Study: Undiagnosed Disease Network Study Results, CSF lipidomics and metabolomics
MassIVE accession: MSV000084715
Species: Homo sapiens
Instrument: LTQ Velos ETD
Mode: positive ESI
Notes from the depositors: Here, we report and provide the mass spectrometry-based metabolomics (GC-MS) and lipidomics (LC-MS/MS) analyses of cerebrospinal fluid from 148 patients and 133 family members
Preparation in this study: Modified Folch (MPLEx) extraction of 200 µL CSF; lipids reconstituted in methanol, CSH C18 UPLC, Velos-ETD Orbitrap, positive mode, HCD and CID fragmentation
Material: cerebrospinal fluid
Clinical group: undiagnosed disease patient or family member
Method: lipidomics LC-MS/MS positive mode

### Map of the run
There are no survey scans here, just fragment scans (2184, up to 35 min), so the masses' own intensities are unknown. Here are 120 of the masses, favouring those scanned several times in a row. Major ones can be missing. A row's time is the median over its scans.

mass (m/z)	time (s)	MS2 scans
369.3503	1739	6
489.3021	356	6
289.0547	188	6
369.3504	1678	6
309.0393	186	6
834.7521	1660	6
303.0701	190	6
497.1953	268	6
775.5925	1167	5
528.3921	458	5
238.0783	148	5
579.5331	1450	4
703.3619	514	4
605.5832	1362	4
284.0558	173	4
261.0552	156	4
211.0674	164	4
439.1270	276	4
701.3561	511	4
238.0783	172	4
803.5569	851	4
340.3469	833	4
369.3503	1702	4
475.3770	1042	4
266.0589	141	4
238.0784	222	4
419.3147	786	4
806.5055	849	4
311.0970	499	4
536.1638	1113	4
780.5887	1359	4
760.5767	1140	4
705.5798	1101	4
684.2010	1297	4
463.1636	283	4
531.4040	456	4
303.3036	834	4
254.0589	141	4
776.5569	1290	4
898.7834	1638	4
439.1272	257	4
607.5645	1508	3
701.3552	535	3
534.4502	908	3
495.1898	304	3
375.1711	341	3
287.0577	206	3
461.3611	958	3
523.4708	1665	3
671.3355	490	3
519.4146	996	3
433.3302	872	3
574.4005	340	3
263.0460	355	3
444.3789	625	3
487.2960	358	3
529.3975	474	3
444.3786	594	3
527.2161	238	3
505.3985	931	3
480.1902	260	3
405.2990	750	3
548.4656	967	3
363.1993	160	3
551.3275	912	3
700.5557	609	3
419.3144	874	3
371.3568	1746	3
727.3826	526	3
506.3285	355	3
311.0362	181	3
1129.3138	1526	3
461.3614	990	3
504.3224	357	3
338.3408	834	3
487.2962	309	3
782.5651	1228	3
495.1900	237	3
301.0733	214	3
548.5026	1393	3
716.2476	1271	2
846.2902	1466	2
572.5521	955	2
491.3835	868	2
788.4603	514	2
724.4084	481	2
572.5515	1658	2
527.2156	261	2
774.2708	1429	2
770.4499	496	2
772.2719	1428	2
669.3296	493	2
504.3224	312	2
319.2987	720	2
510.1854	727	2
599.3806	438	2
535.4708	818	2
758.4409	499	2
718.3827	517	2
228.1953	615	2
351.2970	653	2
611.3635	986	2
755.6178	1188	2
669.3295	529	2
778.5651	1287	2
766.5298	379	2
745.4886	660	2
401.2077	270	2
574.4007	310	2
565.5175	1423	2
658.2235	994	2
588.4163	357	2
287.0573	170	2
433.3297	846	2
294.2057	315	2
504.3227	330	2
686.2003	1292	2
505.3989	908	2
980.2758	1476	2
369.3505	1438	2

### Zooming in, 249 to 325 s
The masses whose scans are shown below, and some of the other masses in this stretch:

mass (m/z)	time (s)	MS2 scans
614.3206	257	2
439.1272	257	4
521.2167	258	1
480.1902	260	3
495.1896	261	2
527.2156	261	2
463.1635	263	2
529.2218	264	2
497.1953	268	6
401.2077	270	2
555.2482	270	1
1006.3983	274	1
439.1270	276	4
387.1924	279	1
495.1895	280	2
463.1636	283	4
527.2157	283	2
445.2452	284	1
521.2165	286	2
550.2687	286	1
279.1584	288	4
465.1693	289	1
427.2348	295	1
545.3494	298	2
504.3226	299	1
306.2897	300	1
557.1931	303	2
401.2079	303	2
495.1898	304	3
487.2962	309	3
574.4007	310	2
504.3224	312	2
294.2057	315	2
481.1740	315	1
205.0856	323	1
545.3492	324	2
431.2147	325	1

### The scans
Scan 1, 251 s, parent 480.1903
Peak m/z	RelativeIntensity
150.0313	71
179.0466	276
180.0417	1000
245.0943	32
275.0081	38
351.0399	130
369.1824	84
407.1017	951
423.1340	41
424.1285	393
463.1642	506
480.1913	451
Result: Losses from the precursor: NH3 to 463.1642, C4H8 to 424.1285. No formula scored well. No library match.

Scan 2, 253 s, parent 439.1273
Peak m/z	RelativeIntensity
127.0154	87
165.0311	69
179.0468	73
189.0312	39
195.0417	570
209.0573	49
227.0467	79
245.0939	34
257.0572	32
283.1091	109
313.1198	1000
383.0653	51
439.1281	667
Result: Candidate ion formulas, none certain: C17H29O9P2+ 0.58; C22H25NaO6P+ 0.33. The first would be C17H28O9P2 as [M+H]+. Assuming C17H29O9P2+: peaks explained: 383.0653 C13H21O9P2+, 313.1198 C15H22O5P+, 283.1091 C14H20O4P+, 227.0467 C10H12O4P+, 209.0573 C7H14O5P+, 195.0417 C6H12O5P+, 179.0468 C6H12O4P+, 165.0311 C5H10O4P+, 127.0154 C2H8O4P+. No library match.

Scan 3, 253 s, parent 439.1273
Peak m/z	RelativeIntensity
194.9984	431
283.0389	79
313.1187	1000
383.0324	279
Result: Candidate ion formulas, none certain: C18H23N4O7S+ 0.49. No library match.

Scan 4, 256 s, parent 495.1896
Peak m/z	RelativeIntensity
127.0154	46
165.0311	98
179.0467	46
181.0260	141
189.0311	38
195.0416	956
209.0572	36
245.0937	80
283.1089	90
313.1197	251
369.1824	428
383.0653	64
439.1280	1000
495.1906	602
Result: Losses from the precursor: C4H8 to 439.1280. Candidate ion formulas, none certain: C21H37O9P2+ 0.88. The first would be C21H36O9P2 as [M+H]+. Assuming C21H37O9P2+: assigned ions: 439.1280 C17H29O9P2+, 383.0653 C13H21O9P2+, 369.1824 C19H30O5P+, 313.1197 C15H22O5P+, 283.1089 C14H20O4P+, 245.0937 C11H18O4P+, 195.0416 C6H12O5P+, 181.0260 C5H10O5P+, 179.0467 C6H12O4P+, 165.0311 C5H10O4P+, 127.0154 C2H8O4P+. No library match.

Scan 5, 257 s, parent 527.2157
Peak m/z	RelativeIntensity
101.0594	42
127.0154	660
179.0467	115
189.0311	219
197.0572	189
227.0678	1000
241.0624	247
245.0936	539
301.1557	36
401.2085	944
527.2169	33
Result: Ion C22H41O10P2+, likely [M+H]+ of C22H40O10P2; structure open. Confidence 0.81.
Fragment ions:
- m/z 527.2169 precursor
- m/z 401.2085 C20H34O6P+
- m/z 245.0936 C11H18O4P+
- m/z 241.0624 C11H14O4P+
- m/z 227.0678 C7H16O6P+
- m/z 197.0572 C6H14O5P+
- m/z 189.0311 C7H10O4P+
- m/z 179.0467 C6H12O4P+
- m/z 127.0154 C2H8O4P+
- m/z 101.0594 C5H9O2+
Possible structures for C22H40O10P2 [M+H]+ (probability):
- COP(=O)(OC)OCC(CO)(CO)COP(=O)(OC)Oc1ccc(C(C)(C)C)cc1C(C)(C)C (in silico): 0.14
- not listed: 0.86

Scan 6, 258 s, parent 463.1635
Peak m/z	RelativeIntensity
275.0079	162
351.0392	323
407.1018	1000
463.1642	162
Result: Losses from the precursor: C4H8 to 407.1018. Candidate ion formulas, none certain: C20H33O8P2+ 0.46; C25H29NaO5P+ 0.09. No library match.

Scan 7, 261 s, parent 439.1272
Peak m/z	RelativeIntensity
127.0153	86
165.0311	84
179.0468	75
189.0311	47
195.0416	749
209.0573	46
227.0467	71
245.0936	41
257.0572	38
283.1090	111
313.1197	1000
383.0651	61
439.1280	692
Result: Candidate ion formulas, none certain: C17H29O9P2+ 0.57; C22H25NaO6P+ 0.34. The first would be C17H28O9P2 as [M+H]+. Assuming C17H29O9P2+: assigned ions: 383.0651 C13H21O9P2+, 313.1197 C15H22O5P+, 283.1090 C14H20O4P+, 245.0936 C11H18O4P+, 227.0467 C10H12O4P+, 209.0573 C7H14O5P+, 195.0416 C6H12O5P+, 189.0311 C7H10O4P+, 179.0468 C6H12O4P+, 165.0311 C5H10O4P+, 127.0153 C2H8O4P+. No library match.

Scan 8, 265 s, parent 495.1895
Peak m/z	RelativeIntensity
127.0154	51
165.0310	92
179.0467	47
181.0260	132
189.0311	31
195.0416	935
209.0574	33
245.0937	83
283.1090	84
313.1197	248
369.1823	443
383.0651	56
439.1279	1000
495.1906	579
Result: Losses from the precursor: C4H8 to 439.1279. Candidate ion formulas, none certain: C21H37O9P2+ 0.87. The first would be C21H36O9P2 as [M+H]+. Assuming C21H37O9P2+: assigned product ions: 439.1279 C17H29O9P2+, 383.0651 C13H21O9P2+, 369.1823 C19H30O5P+, 313.1197 C15H22O5P+, 283.1090 C14H20O4P+, 245.0937 C11H18O4P+, 195.0416 C6H12O5P+, 181.0260 C5H10O5P+, 179.0467 C6H12O4P+, 165.0310 C5H10O4P+, 127.0154 C2H8O4P+. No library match.

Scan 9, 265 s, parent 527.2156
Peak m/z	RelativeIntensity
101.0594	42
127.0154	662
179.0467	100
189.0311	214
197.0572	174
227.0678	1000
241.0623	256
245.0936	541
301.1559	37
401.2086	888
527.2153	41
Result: Ion C22H41O10P2+, likely [M+H]+ of C22H40O10P2; structure open. Confidence 0.81.
Fragment ions:
- m/z 527.2153 precursor
- m/z 401.2086 C20H34O6P+
- m/z 245.0936 C11H18O4P+
- m/z 241.0623 C11H14O4P+
- m/z 227.0678 C7H16O6P+
- m/z 197.0572 C6H14O5P+
- m/z 189.0311 C7H10O4P+
- m/z 179.0467 C6H12O4P+
- m/z 127.0154 C2H8O4P+
- m/z 101.0594 C5H9O2+
Possible structures for C22H40O10P2 [M+H]+ (probability):
- COP(=O)(OC)OCC(CO)(CO)COP(=O)(OC)Oc1ccc(C(C)(C)C)cc1C(C)(C)C (in silico): 0.14
- not listed: 0.86

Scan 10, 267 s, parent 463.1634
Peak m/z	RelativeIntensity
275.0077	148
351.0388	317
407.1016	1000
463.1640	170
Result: Losses from the precursor: C4H8 to 407.1016. Candidate ion formulas, none certain: C20H33O8P2+ 0.45; C25H29NaO5P+ 0.09. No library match.

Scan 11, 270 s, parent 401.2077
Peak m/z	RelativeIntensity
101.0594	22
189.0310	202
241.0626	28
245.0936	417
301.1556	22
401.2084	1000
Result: Candidate ion formulas, none certain: C20H34O6P+ 0.54. Assuming C20H34O6P+: fragment formulas: 301.1556 C15H26O4P+, 245.0936 C11H18O4P+, 241.0626 C11H14O4P+, 189.0310 C7H10O4P+, 101.0594 C5H9O2+. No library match.

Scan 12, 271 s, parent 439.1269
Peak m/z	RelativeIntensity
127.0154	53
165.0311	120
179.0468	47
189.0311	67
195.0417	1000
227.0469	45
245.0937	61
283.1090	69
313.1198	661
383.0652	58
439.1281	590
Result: Candidate ion formulas, none certain: C17H29O9P2+ 0.49; C22H25NaO6P+ 0.29. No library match.

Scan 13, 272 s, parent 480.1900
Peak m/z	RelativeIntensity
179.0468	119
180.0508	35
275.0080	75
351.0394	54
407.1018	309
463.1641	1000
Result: Losses from the precursor: NH3 to 463.1641. No formula scored well. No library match.

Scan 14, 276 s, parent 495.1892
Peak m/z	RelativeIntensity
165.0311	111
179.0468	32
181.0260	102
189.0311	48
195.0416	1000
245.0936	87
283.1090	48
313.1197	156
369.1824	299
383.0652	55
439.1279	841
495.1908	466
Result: Losses from the precursor: C4H8 to 439.1279. Candidate ion formulas, none certain: C21H37O9P2+ 0.79. The first would be C21H36O9P2 as [M+H]+. Assuming C21H37O9P2+: assigned ions: 439.1279 C17H29O9P2+, 383.0652 C13H21O9P2+, 369.1824 C19H30O5P+, 313.1197 C15H22O5P+, 283.1090 C14H20O4P+, 245.0936 C11H18O4P+, 195.0416 C6H12O5P+, 189.0311 C7H10O4P+, 181.0260 C5H10O5P+, 165.0311 C5H10O4P+. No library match.

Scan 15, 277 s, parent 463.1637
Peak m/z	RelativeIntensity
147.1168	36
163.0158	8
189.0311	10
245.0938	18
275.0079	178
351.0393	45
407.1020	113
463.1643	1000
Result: Losses from the precursor: C4H8 to 407.1020. Low-mass fragments fit 147.1168 C11H15+. No formula scored well. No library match.

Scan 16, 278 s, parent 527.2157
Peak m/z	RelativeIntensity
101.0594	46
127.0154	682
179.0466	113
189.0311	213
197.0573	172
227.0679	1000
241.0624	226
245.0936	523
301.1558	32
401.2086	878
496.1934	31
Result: Ion C22H41O10P2+, likely [M+H]+ of C22H40O10P2; structure open. Confidence 0.81.
Fragment ions:
- m/z 401.2086 C20H34O6P+
- m/z 245.0936 C11H18O4P+
- m/z 241.0624 C11H14O4P+
- m/z 227.0679 C7H16O6P+
- m/z 197.0573 C6H14O5P+
- m/z 189.0311 C7H10O4P+
- m/z 179.0466 C6H12O4P+
- m/z 127.0154 C2H8O4P+
- m/z 101.0594 C5H9O2+
Possible structures for C22H40O10P2 [M+H]+ (probability):
- COP(=O)(OC)OCC(CO)(CO)COP(=O)(OC)Oc1ccc(C(C)(C)C)cc1C(C)(C)C (in silico): 0.14
- not listed: 0.86

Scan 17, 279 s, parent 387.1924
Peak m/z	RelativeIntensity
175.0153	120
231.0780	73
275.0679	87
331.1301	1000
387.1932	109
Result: Losses from the precursor: C4H8 to 331.1301. Candidate ion formulas, none certain: C19H32O6P+ 0.61; C24H28NaO3+ 0.11. The first would be C19H31O6P as [M+H]+. Assuming C19H32O6P+: assigned product ions: 331.1301 C15H24O6P+, 275.0679 C11H16O6P+, 231.0780 C10H16O4P+, 175.0153 C6H8O4P+. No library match.

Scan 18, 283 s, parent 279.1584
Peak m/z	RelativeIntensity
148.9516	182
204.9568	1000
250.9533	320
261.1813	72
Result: Tentative composition C16H23O4+. Much of the strong signal is not assigned to this ion.

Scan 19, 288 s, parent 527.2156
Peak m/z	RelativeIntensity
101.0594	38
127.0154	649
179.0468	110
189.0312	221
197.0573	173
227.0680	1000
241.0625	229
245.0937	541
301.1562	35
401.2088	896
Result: Ion C22H41O10P2+, likely [M+H]+ of C22H40O10P2; structure open. Confidence 0.81.
Fragment ions:
- m/z 401.2088 C20H34O6P+
- m/z 245.0937 C11H18O4P+
- m/z 241.0625 C11H14O4P+
- m/z 227.0680 C7H16O6P+
- m/z 197.0573 C6H14O5P+
- m/z 189.0312 C7H10O4P+
- m/z 179.0468 C6H12O4P+
- m/z 127.0154 C2H8O4P+
Possible structures for C22H40O10P2 [M+H]+ (probability):
- COP(=O)(OC)OCC(CO)(CO)COP(=O)(OC)Oc1ccc(C(C)(C)C)cc1C(C)(C)C (in silico): 0.14
- not listed: 0.86

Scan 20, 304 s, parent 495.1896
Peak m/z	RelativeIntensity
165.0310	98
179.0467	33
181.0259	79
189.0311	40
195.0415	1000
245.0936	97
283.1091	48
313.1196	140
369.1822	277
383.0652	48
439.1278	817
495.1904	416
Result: Losses from the precursor: C4H8 to 439.1278. Candidate ion formulas, none certain: C21H37O9P2+ 0.88. The first would be C21H36O9P2 as [M+H]+. Assuming C21H37O9P2+: peaks explained: 439.1278 C17H29O9P2+, 383.0652 C13H21O9P2+, 369.1822 C19H30O5P+, 313.1196 C15H22O5P+, 283.1091 C14H20O4P+, 245.0936 C11H18O4P+, 195.0415 C6H12O5P+, 189.0311 C7H10O4P+, 181.0259 C5H10O5P+, 165.0310 C5H10O4P+. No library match.

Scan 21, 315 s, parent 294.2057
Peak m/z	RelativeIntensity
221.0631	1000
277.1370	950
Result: The ion is C17H28NO3+. This scan alone may not settle the call. Much of the strong signal is not assigned to this ion.

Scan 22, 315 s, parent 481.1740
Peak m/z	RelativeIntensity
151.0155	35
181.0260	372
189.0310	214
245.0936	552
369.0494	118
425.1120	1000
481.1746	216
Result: Losses from the precursor: C4H8 to 425.1120. Candidate ion formulas, none certain: C20H35O9P2+ 0.42; C25H31NaO6P+ 0.20. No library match.

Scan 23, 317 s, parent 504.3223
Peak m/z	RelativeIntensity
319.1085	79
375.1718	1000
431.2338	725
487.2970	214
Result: Tentative composition C29H47NO4P+. Confidence 0.59.
Fragment ions:
- m/z 487.2970 C29H44O4P+
- m/z 431.2338 C25H36O4P+
- m/z 375.1718 C21H28O4P+
- m/z 319.1085 C17H20O4P+
Possible structures for C29H43O4P [M+NH4]+ (probability):
- CC(C)(C)c1cc2c(c(C(C)(C)C)c1)OP(=O)(O)Oc1c(cc(C(C)(C)C)cc1C(C)(C)C)C2: 0.47
- not listed: 0.53

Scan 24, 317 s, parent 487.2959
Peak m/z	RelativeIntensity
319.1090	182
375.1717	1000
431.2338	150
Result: [M+H]+ of C29H43O4P; best candidate, uncertain: CC(C)(C)c1cc2c(c(C(C)(C)C)c1)OP(=O)(O)Oc1c(cc(C(C)(C)C)cc1C(C)(C)C)C2. Confidence 0.54.
Fragment ions:
- m/z 431.2338 C25H36O4P+
- m/z 375.1717 C21H28O4P+
- m/z 319.1090 C17H20O4P+
Possible structures for C29H43O4P [M+H]+ (probability):
- CC(C)(C)c1cc2c(c(C(C)(C)C)c1)OP(=O)(O)Oc1c(cc(C(C)(C)C)cc1C(C)(C)C)C2: 0.54
- CC(C)(C)c1ccc2c(C(C)(C)C)c1Cc1c(C(C)(C)C)ccc(c1C(C)(C)C)OP(=O)(O)O2: 0.04
- COP1(=O)Oc2c(cc(C(C)(C)C)cc2C(C)(C)C)-c2cc(C(C)(C)C)cc(C(C)(C)C)c2O1: 0.04
- CC(C)(C)c1cc2c(c(C(C)(C)C)c1)Cc1c(cc(C(C)(C)C)cc1C(C)(C)C)OP(=O)(O)O2: 0.04
- not listed: 0.34

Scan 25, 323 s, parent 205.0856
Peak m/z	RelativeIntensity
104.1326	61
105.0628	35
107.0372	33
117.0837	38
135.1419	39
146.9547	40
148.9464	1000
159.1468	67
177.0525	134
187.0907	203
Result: Tentative composition C12H13O3+. This scan alone may not settle the call. Much of the strong signal is not assigned to this ion.

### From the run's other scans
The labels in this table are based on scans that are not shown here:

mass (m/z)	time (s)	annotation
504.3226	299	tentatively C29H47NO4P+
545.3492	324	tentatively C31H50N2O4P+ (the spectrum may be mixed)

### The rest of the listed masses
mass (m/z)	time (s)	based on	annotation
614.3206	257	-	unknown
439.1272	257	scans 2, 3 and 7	unknown
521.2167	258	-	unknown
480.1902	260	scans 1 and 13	unknown
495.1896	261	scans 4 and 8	unknown
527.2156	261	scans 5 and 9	probably C22H40O10P2 [M+H]+
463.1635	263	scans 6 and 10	unknown
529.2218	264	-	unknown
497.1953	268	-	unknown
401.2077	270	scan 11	unknown
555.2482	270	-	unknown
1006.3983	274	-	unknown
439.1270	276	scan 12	unknown
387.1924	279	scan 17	unknown
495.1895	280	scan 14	unknown
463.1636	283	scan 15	unknown
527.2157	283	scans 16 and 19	probably C22H40O10P2 [M+H]+
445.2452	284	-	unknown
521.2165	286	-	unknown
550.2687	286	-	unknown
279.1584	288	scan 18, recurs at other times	tentatively C16H23O4+ (the spectrum may be mixed) (perhaps background, or a peak's tail)
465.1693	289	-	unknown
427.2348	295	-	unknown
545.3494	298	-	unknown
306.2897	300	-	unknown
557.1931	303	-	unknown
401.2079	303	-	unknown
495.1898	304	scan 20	unknown
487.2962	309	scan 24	tentatively CC(C)(C)c1cc2c(c(C(C)(C)C)c1)OP(=O)(O)Oc1c(cc(C(C)(C)C)cc1C(C)(C)C)C2, C29H43O4P [M+H]+, usually a lab contaminant
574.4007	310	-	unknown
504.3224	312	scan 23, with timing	probably [M+NH4]+ of the molecule that gives 487.2962 (C29H43O4P), usually a lab contaminant
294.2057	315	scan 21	probably C17H28NO3+ (the spectrum may be mixed)
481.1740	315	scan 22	unknown
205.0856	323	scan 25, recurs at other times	tentatively C12H13O3+ (the spectrum may be mixed) (perhaps background, or a peak's tail)
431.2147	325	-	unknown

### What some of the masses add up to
- At 309 s, 2 masses probably come from one molecule, tentatively CC(C)(C)c1cc2c(c(C(C)(C)C)c1)OP(=O)(O)Oc1c(cc(C(C)(C)C)cc1C(C)(C)C)C2 (C29H43O4P), usually a lab contaminant: 487.2962 [M+H]+ and 504.3224 [M+NH4]+.